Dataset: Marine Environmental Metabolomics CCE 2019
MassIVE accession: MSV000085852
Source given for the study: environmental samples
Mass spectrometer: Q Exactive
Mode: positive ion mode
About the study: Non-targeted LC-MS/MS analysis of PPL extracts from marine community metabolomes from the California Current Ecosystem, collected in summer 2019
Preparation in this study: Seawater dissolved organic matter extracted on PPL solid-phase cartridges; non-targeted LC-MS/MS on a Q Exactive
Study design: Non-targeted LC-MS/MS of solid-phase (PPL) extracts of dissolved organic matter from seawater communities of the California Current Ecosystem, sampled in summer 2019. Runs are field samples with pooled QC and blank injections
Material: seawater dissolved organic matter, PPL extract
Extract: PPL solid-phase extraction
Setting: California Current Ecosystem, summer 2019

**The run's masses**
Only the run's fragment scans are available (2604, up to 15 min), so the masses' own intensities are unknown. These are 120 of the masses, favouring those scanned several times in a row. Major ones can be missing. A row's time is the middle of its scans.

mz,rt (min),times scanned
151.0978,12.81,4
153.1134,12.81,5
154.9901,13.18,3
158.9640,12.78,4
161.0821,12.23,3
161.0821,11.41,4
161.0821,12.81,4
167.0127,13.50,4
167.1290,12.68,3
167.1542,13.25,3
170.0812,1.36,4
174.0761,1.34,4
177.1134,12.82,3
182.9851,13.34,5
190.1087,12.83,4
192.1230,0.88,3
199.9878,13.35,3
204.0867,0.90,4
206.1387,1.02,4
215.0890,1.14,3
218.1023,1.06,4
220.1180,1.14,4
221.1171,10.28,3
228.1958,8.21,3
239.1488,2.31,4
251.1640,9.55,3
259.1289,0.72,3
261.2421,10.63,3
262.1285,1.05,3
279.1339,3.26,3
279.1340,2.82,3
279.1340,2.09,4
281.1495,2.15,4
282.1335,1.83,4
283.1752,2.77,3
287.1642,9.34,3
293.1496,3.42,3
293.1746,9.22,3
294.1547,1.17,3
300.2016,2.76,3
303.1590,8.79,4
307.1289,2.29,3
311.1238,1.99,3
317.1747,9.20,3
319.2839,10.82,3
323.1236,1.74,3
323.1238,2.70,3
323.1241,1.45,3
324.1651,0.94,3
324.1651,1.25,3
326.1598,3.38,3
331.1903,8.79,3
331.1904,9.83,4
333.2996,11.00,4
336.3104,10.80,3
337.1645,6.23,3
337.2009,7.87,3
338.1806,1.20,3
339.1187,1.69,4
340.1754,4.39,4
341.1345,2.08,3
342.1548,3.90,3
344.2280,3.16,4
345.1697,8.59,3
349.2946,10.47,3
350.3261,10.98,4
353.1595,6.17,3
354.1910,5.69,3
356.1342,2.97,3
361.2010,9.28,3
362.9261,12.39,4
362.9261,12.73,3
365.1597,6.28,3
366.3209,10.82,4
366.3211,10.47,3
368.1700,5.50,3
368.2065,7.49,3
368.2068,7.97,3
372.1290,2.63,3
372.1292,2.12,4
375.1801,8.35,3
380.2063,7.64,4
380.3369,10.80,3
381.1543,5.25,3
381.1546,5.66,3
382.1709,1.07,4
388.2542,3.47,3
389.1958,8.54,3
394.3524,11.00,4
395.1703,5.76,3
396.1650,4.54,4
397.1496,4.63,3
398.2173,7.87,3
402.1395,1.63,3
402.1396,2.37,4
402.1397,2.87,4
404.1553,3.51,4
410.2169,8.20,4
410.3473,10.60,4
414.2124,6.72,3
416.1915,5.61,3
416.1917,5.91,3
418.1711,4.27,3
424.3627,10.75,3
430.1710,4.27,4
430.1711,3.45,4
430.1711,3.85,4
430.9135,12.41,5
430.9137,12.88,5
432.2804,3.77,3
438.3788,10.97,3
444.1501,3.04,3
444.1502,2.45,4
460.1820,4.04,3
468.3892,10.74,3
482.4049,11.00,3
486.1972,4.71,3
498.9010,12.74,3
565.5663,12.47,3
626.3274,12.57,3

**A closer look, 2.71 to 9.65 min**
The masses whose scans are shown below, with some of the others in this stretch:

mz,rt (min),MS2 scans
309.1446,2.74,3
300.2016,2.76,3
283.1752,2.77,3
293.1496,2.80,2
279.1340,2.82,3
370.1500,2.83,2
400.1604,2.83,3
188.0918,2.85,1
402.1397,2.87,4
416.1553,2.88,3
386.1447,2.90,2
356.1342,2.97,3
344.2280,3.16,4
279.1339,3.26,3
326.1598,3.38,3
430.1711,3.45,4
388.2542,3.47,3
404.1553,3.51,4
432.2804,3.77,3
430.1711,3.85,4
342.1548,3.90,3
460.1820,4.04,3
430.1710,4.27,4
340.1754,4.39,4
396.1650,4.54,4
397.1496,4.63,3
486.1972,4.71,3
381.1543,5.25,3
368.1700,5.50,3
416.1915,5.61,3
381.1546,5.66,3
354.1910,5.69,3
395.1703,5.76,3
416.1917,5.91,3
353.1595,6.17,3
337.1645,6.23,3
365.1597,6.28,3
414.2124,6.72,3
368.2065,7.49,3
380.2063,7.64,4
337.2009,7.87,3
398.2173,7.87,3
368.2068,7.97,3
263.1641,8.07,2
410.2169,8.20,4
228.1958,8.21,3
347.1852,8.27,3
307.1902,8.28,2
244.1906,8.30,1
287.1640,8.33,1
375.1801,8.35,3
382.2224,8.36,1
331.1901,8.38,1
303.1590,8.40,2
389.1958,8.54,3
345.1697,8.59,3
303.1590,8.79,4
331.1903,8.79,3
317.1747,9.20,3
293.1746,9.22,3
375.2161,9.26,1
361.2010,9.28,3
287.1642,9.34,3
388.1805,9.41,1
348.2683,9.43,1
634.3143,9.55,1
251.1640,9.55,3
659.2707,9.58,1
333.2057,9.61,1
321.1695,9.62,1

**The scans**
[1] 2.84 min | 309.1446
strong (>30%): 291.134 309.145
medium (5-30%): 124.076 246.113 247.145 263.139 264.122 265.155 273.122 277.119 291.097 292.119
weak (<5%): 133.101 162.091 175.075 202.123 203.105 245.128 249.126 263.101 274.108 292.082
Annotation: Composition C15H21N2O5+; not identified further.
Peak assignments:
  309.145 = C15H21N2O5+ precursor
  292.119 = C15H18NO5+ loss of NH3
  291.134 = C15H19N2O4+ loss of H2O
  277.119 = C14H17N2O4+ loss of CH4O
  274.108 = C15H16NO4+ loss of H2O + NH3
  265.155 = C14H21N2O3+ loss of CO2
  247.145 = C14H19N2O2+ loss of CH2O3
  246.113 = C14H16NO3+ loss of CH5NO2
  202.123 = C13H16NO+
  162.091 = C10H12NO+
  133.101 = C10H13+
  124.076 = C7H10NO+

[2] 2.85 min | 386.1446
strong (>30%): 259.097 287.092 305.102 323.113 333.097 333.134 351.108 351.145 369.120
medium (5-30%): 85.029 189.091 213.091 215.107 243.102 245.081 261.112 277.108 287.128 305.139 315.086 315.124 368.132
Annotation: Composition C17H24NO9+; not identified further.
Peak assignments:
  369.120 = C17H21O9+ loss of NH3
  351.108 = C17H19O8+ loss of H2O + NH3
  333.097 = C17H17O7+ loss of 2 H2O + NH3
  323.113 = C16H19O7+ loss of CH5NO2
  315.086 = C17H15O6+
  305.102 = C16H17O6+
  287.092 = C16H15O5+
  277.108 = C15H17O5+
  261.112 = C15H17O4+
  259.097 = C15H15O4+
  245.081 = C14H13O4+
  243.102 = C15H15O3+
  215.107 = C14H15O2+
  213.091 = C14H13O2+
  189.091 = C12H13O2+
  85.029 = C4H5O2+

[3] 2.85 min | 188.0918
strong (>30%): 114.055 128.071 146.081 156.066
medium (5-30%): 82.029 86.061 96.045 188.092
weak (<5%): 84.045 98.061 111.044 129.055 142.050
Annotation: Composition C8H14NO4+; not identified further.
Peak assignments:
  188.092 = C8H14NO4+ precursor
  156.066 = C7H10NO3+ loss of CH4O
  146.081 = C6H12NO3+ loss of C2H2O
  128.071 = C6H10NO2+ loss of C2H4O2
  114.055 = C5H8NO2+ loss of C3H6O2
  98.061 = C5H8NO+ loss of C3H6O3
  96.045 = C5H6NO+ loss of C3H8O3
  86.061 = C4H8NO+
  82.029 = C4H4NO+

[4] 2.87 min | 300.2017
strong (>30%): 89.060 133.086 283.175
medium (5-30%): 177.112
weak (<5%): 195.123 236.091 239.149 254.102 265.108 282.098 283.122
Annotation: [M+NH4]+ of C12H26O7: Hexaethylene glycol, OCCOCCOCCOCCOCCOCCO.
Candidates for C12H26O7 [M+NH4]+, with the chance of each:
  Hexaethylene glycol, OCCOCCOCCOCCOCCOCCO: 0.95
  something else: 0.05
Peak assignments:
  283.175 = C12H27O7+ loss of NH3
  239.149 = C10H23O6+ loss of C2H7NO
  133.086 = C6H13O3+
  89.060 = C4H9O2+

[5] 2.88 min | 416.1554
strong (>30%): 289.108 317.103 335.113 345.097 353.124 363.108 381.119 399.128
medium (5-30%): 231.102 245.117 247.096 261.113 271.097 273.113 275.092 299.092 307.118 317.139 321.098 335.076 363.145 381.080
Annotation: Ion C18H26NO10+, likely [M+NH4]+ of C18H22O10; structure open.
Peak assignments:
  381.119 = C18H21O9+ loss of H2O + NH3
  363.108 = C18H19O8+ loss of 2 H2O + NH3
  353.124 = C17H21O8+ loss of CH5NO2
  345.097 = C18H17O7+
  335.113 = C17H19O7+
  321.098 = C16H17O7+
  317.103 = C17H17O6+
  307.118 = C16H19O6+
  299.092 = C17H15O5+
  289.108 = C16H17O5+
  275.092 = C15H15O5+
  273.113 = C16H17O4+
  271.097 = C16H15O4+
  261.113 = C15H17O4+
  247.096 = C14H15O4+
  245.117 = C15H17O3+
  231.102 = C14H15O3+

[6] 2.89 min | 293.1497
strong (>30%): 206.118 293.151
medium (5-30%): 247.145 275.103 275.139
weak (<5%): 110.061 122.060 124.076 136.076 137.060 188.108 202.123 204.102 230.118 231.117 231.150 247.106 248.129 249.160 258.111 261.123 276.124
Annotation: Composition C15H21N2O4+; not identified further.
Candidates for C15H20N2O4 [M+H]+, with the chance of each:
  Epiderstatin, CC1CC(C)C(O)=NC1=CC(=O)CC1CC(=O)N=C(O)C1: 0.06
  Bripiodionen, CC(C)C1OC(=C2C(=O)C(CC(N)=O)N=C2O)C=CC1C: 0.05
  something else: 0.89
Peak assignments:
  293.151 = C15H21N2O4+ precursor
  276.124 = C15H18NO4+ loss of NH3
  275.139 = C15H19N2O3+ loss of H2O
  261.123 = C14H17N2O3+ loss of CH4O
  249.160 = C14H21N2O2+ loss of CO2
  248.129 = C14H18NO3+ loss of CH3NO
  247.145 = C14H19N2O2+ loss of CH2O2
  231.150 = C14H19N2O+ loss of CH2O3
  230.118 = C14H16NO2+ loss of CH5NO2
  206.118 = C12H16NO2+ loss of C3H5NO2
  204.102 = C12H14NO2+ loss of C3H7NO2
  202.123 = C13H16NO+ loss of C2H5NO3
  188.108 = C12H14NO+
  137.060 = C8H9O2+
  136.076 = C8H10NO+
  124.076 = C7H10NO+
  122.060 = C7H8NO+
  110.061 = C6H8NO+

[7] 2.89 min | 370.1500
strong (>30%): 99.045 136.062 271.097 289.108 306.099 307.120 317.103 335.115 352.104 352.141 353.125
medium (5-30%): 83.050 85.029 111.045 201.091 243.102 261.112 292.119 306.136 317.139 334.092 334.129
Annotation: Composition C17H24NO8+; not identified further.
Peak assignments:
  353.125 = C17H21O8+ loss of NH3
  352.141 = C17H22NO7+ loss of H2O
  334.129 = C17H20NO6+ loss of 2 H2O
  317.103 = C17H17O6+ loss of 2 H2O + NH3
  306.099 = C15H16NO6+
  292.119 = C15H18NO5+ loss of C2H6O3
  289.108 = C16H17O5+
  271.097 = C16H15O4+
  243.102 = C15H15O3+
  201.091 = C13H13O2+
  111.045 = C6H7O2+
  99.045 = C5H7O2+
  85.029 = C4H5O2+
  83.050 = C5H7O+

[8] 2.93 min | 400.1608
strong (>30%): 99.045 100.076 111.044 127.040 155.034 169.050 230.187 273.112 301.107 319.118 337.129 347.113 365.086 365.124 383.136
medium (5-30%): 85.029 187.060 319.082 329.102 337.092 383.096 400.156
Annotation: Composition C18H26NO9+; not identified further.
Peak assignments:
  365.124 = C18H21O8+ loss of H2O + NH3
  347.113 = C18H19O7+ loss of 2 H2O + NH3
  337.129 = C17H21O7+ loss of CH5NO2
  329.102 = C18H17O6+
  319.118 = C17H19O6+
  319.082 = C16H15O7+
  301.107 = C17H17O5+
  273.112 = C16H17O4+
  187.060 = C8H11O5+
  169.050 = C8H9O4+
  155.034 = C7H7O4+
  127.040 = C6H7O3+
  111.044 = C6H7O2+
  99.045 = C5H7O2+
  85.029 = C4H5O2+

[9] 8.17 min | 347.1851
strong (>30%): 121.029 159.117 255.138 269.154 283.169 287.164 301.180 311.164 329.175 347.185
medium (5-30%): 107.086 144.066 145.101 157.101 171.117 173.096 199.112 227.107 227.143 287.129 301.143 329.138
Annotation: Composition C20H27O5+; not identified further.
Peak assignments:
  347.185 = C20H27O5+ precursor
  329.175 = C20H25O4+ loss of H2O
  301.180 = C19H25O3+ loss of CH2O2
  287.164 = C18H23O3+ loss of C2H4O2
  287.129 = C17H19O4+ loss of C3H8O
  283.169 = C19H23O2+ loss of CH2O2 + H2O
  269.154 = C18H21O2+ loss of C2H6O3
  255.138 = C17H19O2+ loss of C3H8O3
  227.107 = C15H15O2+
  199.112 = C14H15O+
  173.096 = C12H13O+
  171.117 = C13H15+
  159.117 = C12H15+
  157.101 = C12H13+
  121.029 = C7H5O2+
  107.086 = C8H11+

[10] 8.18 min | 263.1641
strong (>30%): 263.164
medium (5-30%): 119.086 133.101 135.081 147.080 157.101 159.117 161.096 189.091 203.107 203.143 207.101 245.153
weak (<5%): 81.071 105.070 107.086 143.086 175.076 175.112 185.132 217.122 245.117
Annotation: Composition C16H23O3+; not identified further.
Peak assignments:
  263.164 = C16H23O3+ precursor
  245.153 = C16H21O2+ loss of H2O
  217.122 = C14H17O2+ loss of C2H6O
  207.101 = C12H15O3+ loss of C4H8
  203.143 = C14H19O+ loss of C2H4O2
  203.107 = C13H15O2+ loss of C3H8O
  189.091 = C12H13O2+ loss of C4H10O
  185.132 = C14H17+ loss of C2H6O3
  175.112 = C12H15O+ loss of C4H8O2
  175.076 = C11H11O2+ loss of C5H12O
  161.096 = C11H13O+
  159.117 = C12H15+
  157.101 = C12H13+
  147.080 = C10H11O+
  143.086 = C11H11+
  135.081 = C9H11O+
  133.101 = C10H13+
  119.086 = C9H11+
  107.086 = C8H11+
  105.070 = C8H9+
  81.071 = C6H9+

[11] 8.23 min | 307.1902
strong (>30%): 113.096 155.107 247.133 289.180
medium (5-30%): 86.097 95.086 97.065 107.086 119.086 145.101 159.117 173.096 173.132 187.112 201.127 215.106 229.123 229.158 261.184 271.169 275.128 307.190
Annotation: Level 4: C18H27O4+.
Peak assignments:
  307.190 = C18H27O4+ precursor
  289.180 = C18H25O3+ loss of H2O
  271.169 = C18H23O2+ loss of 2 H2O
  247.133 = C15H19O3+ loss of C3H8O
  229.123 = C15H17O2+
  201.127 = C14H17O+
  187.112 = C13H15O+
  173.132 = C13H17+
  173.096 = C12H13O+
  159.117 = C12H15+
  155.107 = C9H15O2+
  119.086 = C9H11+
  113.096 = C7H13O+
  107.086 = C8H11+
  97.065 = C6H9O+
  95.086 = C7H11+

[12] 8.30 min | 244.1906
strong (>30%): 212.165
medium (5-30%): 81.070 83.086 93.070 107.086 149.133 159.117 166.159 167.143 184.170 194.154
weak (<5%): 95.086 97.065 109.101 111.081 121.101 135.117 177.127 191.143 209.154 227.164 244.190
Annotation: Ion C13H26NO3+, likely [M+H]+ of C13H25NO3; structure open.
Peak assignments:
  244.190 = C13H26NO3+ precursor
  212.165 = C12H22NO2+ loss of CH4O
  209.154 = C13H21O2+ loss of H2O + NH3
  194.154 = C12H20NO+
  184.170 = C11H22NO+ loss of C2H4O2
  177.127 = C12H17O+
  167.143 = C11H19O+ loss of C2H7NO2
  166.159 = C11H20N+ loss of C2H6O3
  159.117 = C12H15+
  149.133 = C11H17+
  121.101 = C9H13+
  107.086 = C8H11+
  97.065 = C6H9O+
  93.070 = C7H9+
  83.086 = C6H11+
  81.070 = C6H9+

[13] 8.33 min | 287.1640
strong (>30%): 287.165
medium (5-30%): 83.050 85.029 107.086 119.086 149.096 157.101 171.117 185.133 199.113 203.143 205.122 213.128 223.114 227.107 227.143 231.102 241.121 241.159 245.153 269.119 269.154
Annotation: Composition C18H23O3+; not identified further.
Peak assignments:
  287.165 = C18H23O3+ precursor
  269.154 = C18H21O2+ loss of H2O
  245.153 = C16H21O2+ loss of C2H2O
  241.159 = C17H21O+ loss of CH2O2
  231.102 = C14H15O3+ loss of C4H8
  227.143 = C16H19O+ loss of C2H4O2
  227.107 = C15H15O2+ loss of C3H8O
  213.128 = C15H17O+ loss of C3H6O2
  203.143 = C14H19O+ loss of C4H4O2
  199.113 = C14H15O+ loss of C4H8O2
  185.133 = C14H17+
  171.117 = C13H15+
  157.101 = C12H13+
  149.096 = C10H13O+
  119.086 = C9H11+
  107.086 = C8H11+
  85.029 = C4H5O2+
  83.050 = C5H7O+

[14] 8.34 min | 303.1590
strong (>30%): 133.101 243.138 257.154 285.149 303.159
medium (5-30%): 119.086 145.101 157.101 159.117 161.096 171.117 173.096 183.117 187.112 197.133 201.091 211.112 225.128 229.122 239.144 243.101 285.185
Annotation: Composition C18H23O4+; not identified further.
Peak assignments:
  303.159 = C18H23O4+ precursor
  285.149 = C18H21O3+ loss of H2O
  257.154 = C17H21O2+ loss of CH2O2
  243.138 = C16H19O2+ loss of C2H4O2
  239.144 = C17H19O+ loss of CH2O2 + H2O
  225.128 = C16H17O+ loss of C2H6O3
  211.112 = C15H15O+ loss of C3H8O3
  197.133 = C15H17+
  187.112 = C13H15O+
  183.117 = C14H15+
  173.096 = C12H13O+
  171.117 = C13H15+
  161.096 = C11H13O+
  159.117 = C12H15+
  157.101 = C12H13+
  133.101 = C10H13+
  119.086 = C9H11+

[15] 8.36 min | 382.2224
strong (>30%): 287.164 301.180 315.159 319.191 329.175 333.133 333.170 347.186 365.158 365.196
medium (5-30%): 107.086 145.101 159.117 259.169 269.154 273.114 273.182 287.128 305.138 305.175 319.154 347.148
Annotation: Ion C20H32NO6+, likely [M+NH4]+ of C20H28O6; structure open.
Peak assignments:
  365.196 = C20H29O6+ loss of NH3
  347.186 = C20H27O5+ loss of H2O + NH3
  333.170 = C19H25O5+
  329.175 = C20H25O4+ loss of 2 H2O + NH3
  319.191 = C19H27O4+ loss of CH5NO2
  315.159 = C19H23O4+
  305.175 = C18H25O4+ loss of C2H7NO2
  305.138 = C17H21O5+
  301.180 = C19H25O3+
  287.164 = C18H23O3+
  287.128 = C17H19O4+
  269.154 = C18H21O2+
  259.169 = C17H23O2+
  159.117 = C12H15+
  107.086 = C8H11+

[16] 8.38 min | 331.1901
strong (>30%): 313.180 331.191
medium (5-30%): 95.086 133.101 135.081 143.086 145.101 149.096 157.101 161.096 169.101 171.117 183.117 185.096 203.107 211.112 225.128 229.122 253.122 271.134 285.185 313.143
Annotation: Composition C20H27O4+; not identified further.
Peak assignments:
  331.191 = C20H27O4+ precursor
  313.180 = C20H25O3+ loss of H2O
  285.185 = C19H25O2+ loss of CH2O2
  271.134 = C17H19O3+ loss of C3H8O
  253.122 = C17H17O2+
  225.128 = C16H17O+
  211.112 = C15H15O+
  203.107 = C13H15O2+
  185.096 = C13H13O+
  183.117 = C14H15+
  171.117 = C13H15+
  169.101 = C13H13+
  161.096 = C11H13O+
  157.101 = C12H13+
  149.096 = C10H13O+
  143.086 = C11H11+
  135.081 = C9H11O+
  133.101 = C10H13+
  95.086 = C7H11+

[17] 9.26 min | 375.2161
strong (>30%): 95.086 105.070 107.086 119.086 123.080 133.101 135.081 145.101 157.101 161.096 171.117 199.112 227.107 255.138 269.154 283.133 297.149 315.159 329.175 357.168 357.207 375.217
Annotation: Ion C22H31O5+, likely [M+H]+ of C22H30O5; structure open.
Candidates for C22H30O5 [M+H]+, with the chance of each:
  C=C1C=CC(C(C)C(=C)C)OC(=O)CC2(O)OC(CC(=C)C2C)C2OC2C1: 0.06
  COC1=CC(C)C2CC3OC(=O)CC4C(C)=C(OC)CC(C2(C)C1=O)C34C: 0.04
  something else: 0.90
Peak assignments:
  375.217 = C22H31O5+ precursor
  357.207 = C22H29O4+ loss of H2O
  329.175 = C20H25O4+ loss of C2H6O
  297.149 = C19H21O3+
  269.154 = C18H21O2+
  255.138 = C17H19O2+
  227.107 = C15H15O2+
  199.112 = C14H15O+
  171.117 = C13H15+
  161.096 = C11H13O+
  157.101 = C12H13+
  135.081 = C9H11O+
  133.101 = C10H13+
  123.080 = C8H11O+
  119.086 = C9H11+
  107.086 = C8H11+
  105.070 = C8H9+
  95.086 = C7H11+

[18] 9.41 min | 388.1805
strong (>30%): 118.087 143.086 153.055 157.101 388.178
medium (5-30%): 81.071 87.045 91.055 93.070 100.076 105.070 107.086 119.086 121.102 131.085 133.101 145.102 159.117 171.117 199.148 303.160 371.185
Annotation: Small ions: 171.117 C13H15+, 159.117 C12H15+, 157.101 C12H13+, 153.055 C8H9O3+, 143.086 C11H11+, 133.101 C10H13+, 131.085 C10H11+, 121.102 C9H13+, 119.086 C9H11+, 118.087 C5H12NO2+, 107.086 C8H11+, 105.070 C8H9+, 100.076 C5H10NO+, 93.070 C7H9+, 91.055 C7H7+, 87.045 C4H7O2+, 81.071 C6H9+. Often a marker: 91.055 (benzyl or tropylium); isomers are possible. No confident formula. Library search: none.

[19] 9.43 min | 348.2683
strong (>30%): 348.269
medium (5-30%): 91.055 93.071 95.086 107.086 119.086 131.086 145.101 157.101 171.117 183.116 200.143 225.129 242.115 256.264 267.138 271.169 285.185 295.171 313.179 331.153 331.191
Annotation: Tentative composition C25H34N+. This ion alone may not settle the call.

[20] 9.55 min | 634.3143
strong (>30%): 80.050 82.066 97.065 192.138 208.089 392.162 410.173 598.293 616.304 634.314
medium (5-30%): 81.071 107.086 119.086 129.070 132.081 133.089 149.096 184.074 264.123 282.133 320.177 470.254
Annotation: Formula candidates: C33H49NO9P+ 0.85. If right, neutral C33H48NO9P, [M+H]+. Under C33H49NO9P+: fragment formulas: 616.304 C33H47NO8P+, 598.293 C33H45NO7P+, 410.173 C20H29NO6P+, 282.133 C14H20NO5+, 264.123 C14H18NO4+, 192.138 C12H18NO+, 184.074 C5H15NO4P+, 149.096 C10H13O+, 132.081 C9H10N+, 129.070 C10H9+, 119.086 C9H11+, 107.086 C8H11+, 97.065 C6H9O+, 82.066 C5H8N+, 81.071 C6H9+, 80.050 C5H6N+. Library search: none.

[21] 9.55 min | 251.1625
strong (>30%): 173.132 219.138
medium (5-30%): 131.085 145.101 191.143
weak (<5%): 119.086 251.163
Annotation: Tentative composition C13H24NaO3+. This ion alone may not settle the call.

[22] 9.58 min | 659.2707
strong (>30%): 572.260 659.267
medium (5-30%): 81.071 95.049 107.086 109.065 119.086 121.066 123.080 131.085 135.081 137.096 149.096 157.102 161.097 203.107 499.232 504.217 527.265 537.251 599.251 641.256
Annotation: Mass differences fit C2H4O2 to 599.251. Formula candidates: C35H39N4O9+ 0.60. If right, neutral C35H38N4O9, [M+H]+. Under C35H39N4O9+: peaks explained: 599.251 C33H35N4O7+, 203.107 C13H15O2+, 161.097 C11H13O+, 157.102 C12H13+, 149.096 C10H13O+, 137.096 C9H13O+, 135.081 C9H11O+, 131.085 C10H11+, 123.080 C8H11O+, 121.066 C8H9O+, 119.086 C9H11+, 109.065 C7H9O+, 107.086 C8H11+, 95.049 C6H7O+, 81.071 C6H9+. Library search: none.

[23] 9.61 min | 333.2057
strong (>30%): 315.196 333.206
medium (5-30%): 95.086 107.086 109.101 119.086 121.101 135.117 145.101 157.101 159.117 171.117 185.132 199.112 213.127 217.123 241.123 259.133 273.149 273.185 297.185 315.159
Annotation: Ion C20H29O4+, likely [M+H]+ of C20H28O4; structure open.
Peak assignments:
  333.206 = C20H29O4+ precursor
  315.196 = C20H27O3+ loss of H2O
  297.185 = C20H25O2+ loss of 2 H2O
  273.185 = C18H25O2+ loss of C2H4O2
  273.149 = C17H21O3+ loss of C3H8O
  259.133 = C16H19O3+ loss of C4H10O
  217.123 = C14H17O2+
  213.127 = C15H17O+
  199.112 = C14H15O+
  185.132 = C14H17+
  171.117 = C13H15+
  159.117 = C12H15+
  157.101 = C12H13+
  135.117 = C10H15+
  121.101 = C9H13+
  119.086 = C9H11+
  109.101 = C8H13+
  107.086 = C8H11+
  95.086 = C7H11+

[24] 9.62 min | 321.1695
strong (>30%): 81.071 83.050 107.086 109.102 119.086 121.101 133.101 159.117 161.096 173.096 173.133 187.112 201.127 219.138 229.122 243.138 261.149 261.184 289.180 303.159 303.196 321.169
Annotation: Composition C18H25O5+; not identified further. A better scan would help confirm this.
Peak assignments:
  321.169 = C18H25O5+ precursor
  303.159 = C18H23O4+ loss of H2O
  261.149 = C16H21O3+ loss of C2H4O2
  243.138 = C16H19O2+ loss of C2H6O3
  229.122 = C15H17O2+ loss of C3H8O3
  219.138 = C14H19O2+
  201.127 = C14H17O+
  187.112 = C13H15O+
  173.133 = C13H17+
  173.096 = C12H13O+
  161.096 = C11H13O+
  159.117 = C12H15+
  133.101 = C10H13+
  121.101 = C9H13+
  119.086 = C9H11+
  109.102 = C8H13+
  107.086 = C8H11+
  83.050 = C5H7O+
  81.071 = C6H9+

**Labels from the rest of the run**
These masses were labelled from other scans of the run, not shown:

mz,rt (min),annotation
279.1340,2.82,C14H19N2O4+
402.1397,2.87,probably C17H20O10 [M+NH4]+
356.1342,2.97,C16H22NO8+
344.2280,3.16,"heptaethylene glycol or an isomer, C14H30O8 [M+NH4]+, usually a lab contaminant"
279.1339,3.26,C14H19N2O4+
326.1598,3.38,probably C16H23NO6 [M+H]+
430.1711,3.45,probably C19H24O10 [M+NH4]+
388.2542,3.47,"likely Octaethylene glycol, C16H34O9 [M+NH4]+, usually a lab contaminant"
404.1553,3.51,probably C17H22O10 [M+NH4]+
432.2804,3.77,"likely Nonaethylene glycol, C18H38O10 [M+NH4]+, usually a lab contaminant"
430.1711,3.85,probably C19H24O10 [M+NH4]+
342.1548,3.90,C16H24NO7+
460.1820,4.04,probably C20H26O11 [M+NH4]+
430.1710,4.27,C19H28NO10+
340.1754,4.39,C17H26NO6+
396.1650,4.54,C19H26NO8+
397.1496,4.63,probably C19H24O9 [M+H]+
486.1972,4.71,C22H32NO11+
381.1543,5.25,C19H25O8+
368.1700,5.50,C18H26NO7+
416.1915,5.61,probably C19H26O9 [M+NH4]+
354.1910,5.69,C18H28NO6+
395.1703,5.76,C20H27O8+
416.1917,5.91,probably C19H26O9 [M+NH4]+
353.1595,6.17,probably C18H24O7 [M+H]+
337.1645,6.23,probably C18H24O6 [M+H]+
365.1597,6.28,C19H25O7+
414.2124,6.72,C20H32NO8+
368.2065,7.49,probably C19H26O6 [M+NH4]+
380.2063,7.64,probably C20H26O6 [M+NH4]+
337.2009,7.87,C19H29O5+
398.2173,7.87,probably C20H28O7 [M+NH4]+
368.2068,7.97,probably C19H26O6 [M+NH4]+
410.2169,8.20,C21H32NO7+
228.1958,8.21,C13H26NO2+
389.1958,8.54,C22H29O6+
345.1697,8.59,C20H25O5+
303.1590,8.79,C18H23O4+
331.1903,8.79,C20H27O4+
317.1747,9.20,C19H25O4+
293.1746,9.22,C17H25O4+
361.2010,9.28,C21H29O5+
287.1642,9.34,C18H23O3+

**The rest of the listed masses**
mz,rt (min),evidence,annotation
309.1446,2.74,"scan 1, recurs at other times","C15H21N2O5+ (perhaps background, or a peak's tail)"
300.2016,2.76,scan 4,"Hexaethylene glycol, C12H26O7 [M+NH4]+, usually a lab contaminant"
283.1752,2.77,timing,"probably [M+H]+ of the molecule that gives 300.2016 (Hexaethylene glycol), usually a lab contaminant"
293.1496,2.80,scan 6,C15H21N2O4+
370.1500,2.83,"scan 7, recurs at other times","C17H24NO8+ (perhaps background, or a peak's tail)"
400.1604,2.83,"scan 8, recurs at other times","C18H26NO9+ (perhaps background, or a peak's tail)"
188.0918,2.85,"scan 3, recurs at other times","C8H14NO4+ (perhaps background, or a peak's tail)"
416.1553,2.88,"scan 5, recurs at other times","probably C18H22O10 [M+NH4]+ (perhaps background, or a peak's tail)"
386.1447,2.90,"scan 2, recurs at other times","C17H24NO9+ (perhaps background, or a peak's tail)"
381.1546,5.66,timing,probably [M+H-H2O]+ of the molecule that gives 416.1915 (C19H26O9)
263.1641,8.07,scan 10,C16H23O3+
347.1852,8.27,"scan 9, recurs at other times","C20H27O5+ (perhaps background, or a peak's tail)"
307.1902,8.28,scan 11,C18H27O4+
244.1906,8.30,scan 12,probably C13H25NO3 [M+H]+
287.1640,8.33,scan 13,C18H23O3+
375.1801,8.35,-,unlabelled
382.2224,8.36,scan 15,probably C20H28O6 [M+NH4]+
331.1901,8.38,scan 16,C20H27O4+
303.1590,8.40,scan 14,C18H23O4+
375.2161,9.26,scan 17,probably C22H30O5 [M+H]+
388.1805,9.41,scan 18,unlabelled
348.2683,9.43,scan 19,tentatively C25H34N+
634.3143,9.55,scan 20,unlabelled
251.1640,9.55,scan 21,tentatively C13H24NaO3+
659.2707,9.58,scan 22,unlabelled
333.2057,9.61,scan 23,probably C20H28O4 [M+H]+
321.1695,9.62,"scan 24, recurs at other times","probably C18H25O5+ (perhaps background, or a peak's tail)"

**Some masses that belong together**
- At 2.76 min, 2 masses probably come from one molecule, Hexaethylene glycol (C12H26O7), usually a lab contaminant: 300.2016 [M+NH4]+ and 283.1752 [M+H]+.
- At 5.61 min, 2 masses probably come from one molecule, C19H26O9: 416.1915 [M+NH4]+ and 381.1546 [M+H-H2O]+.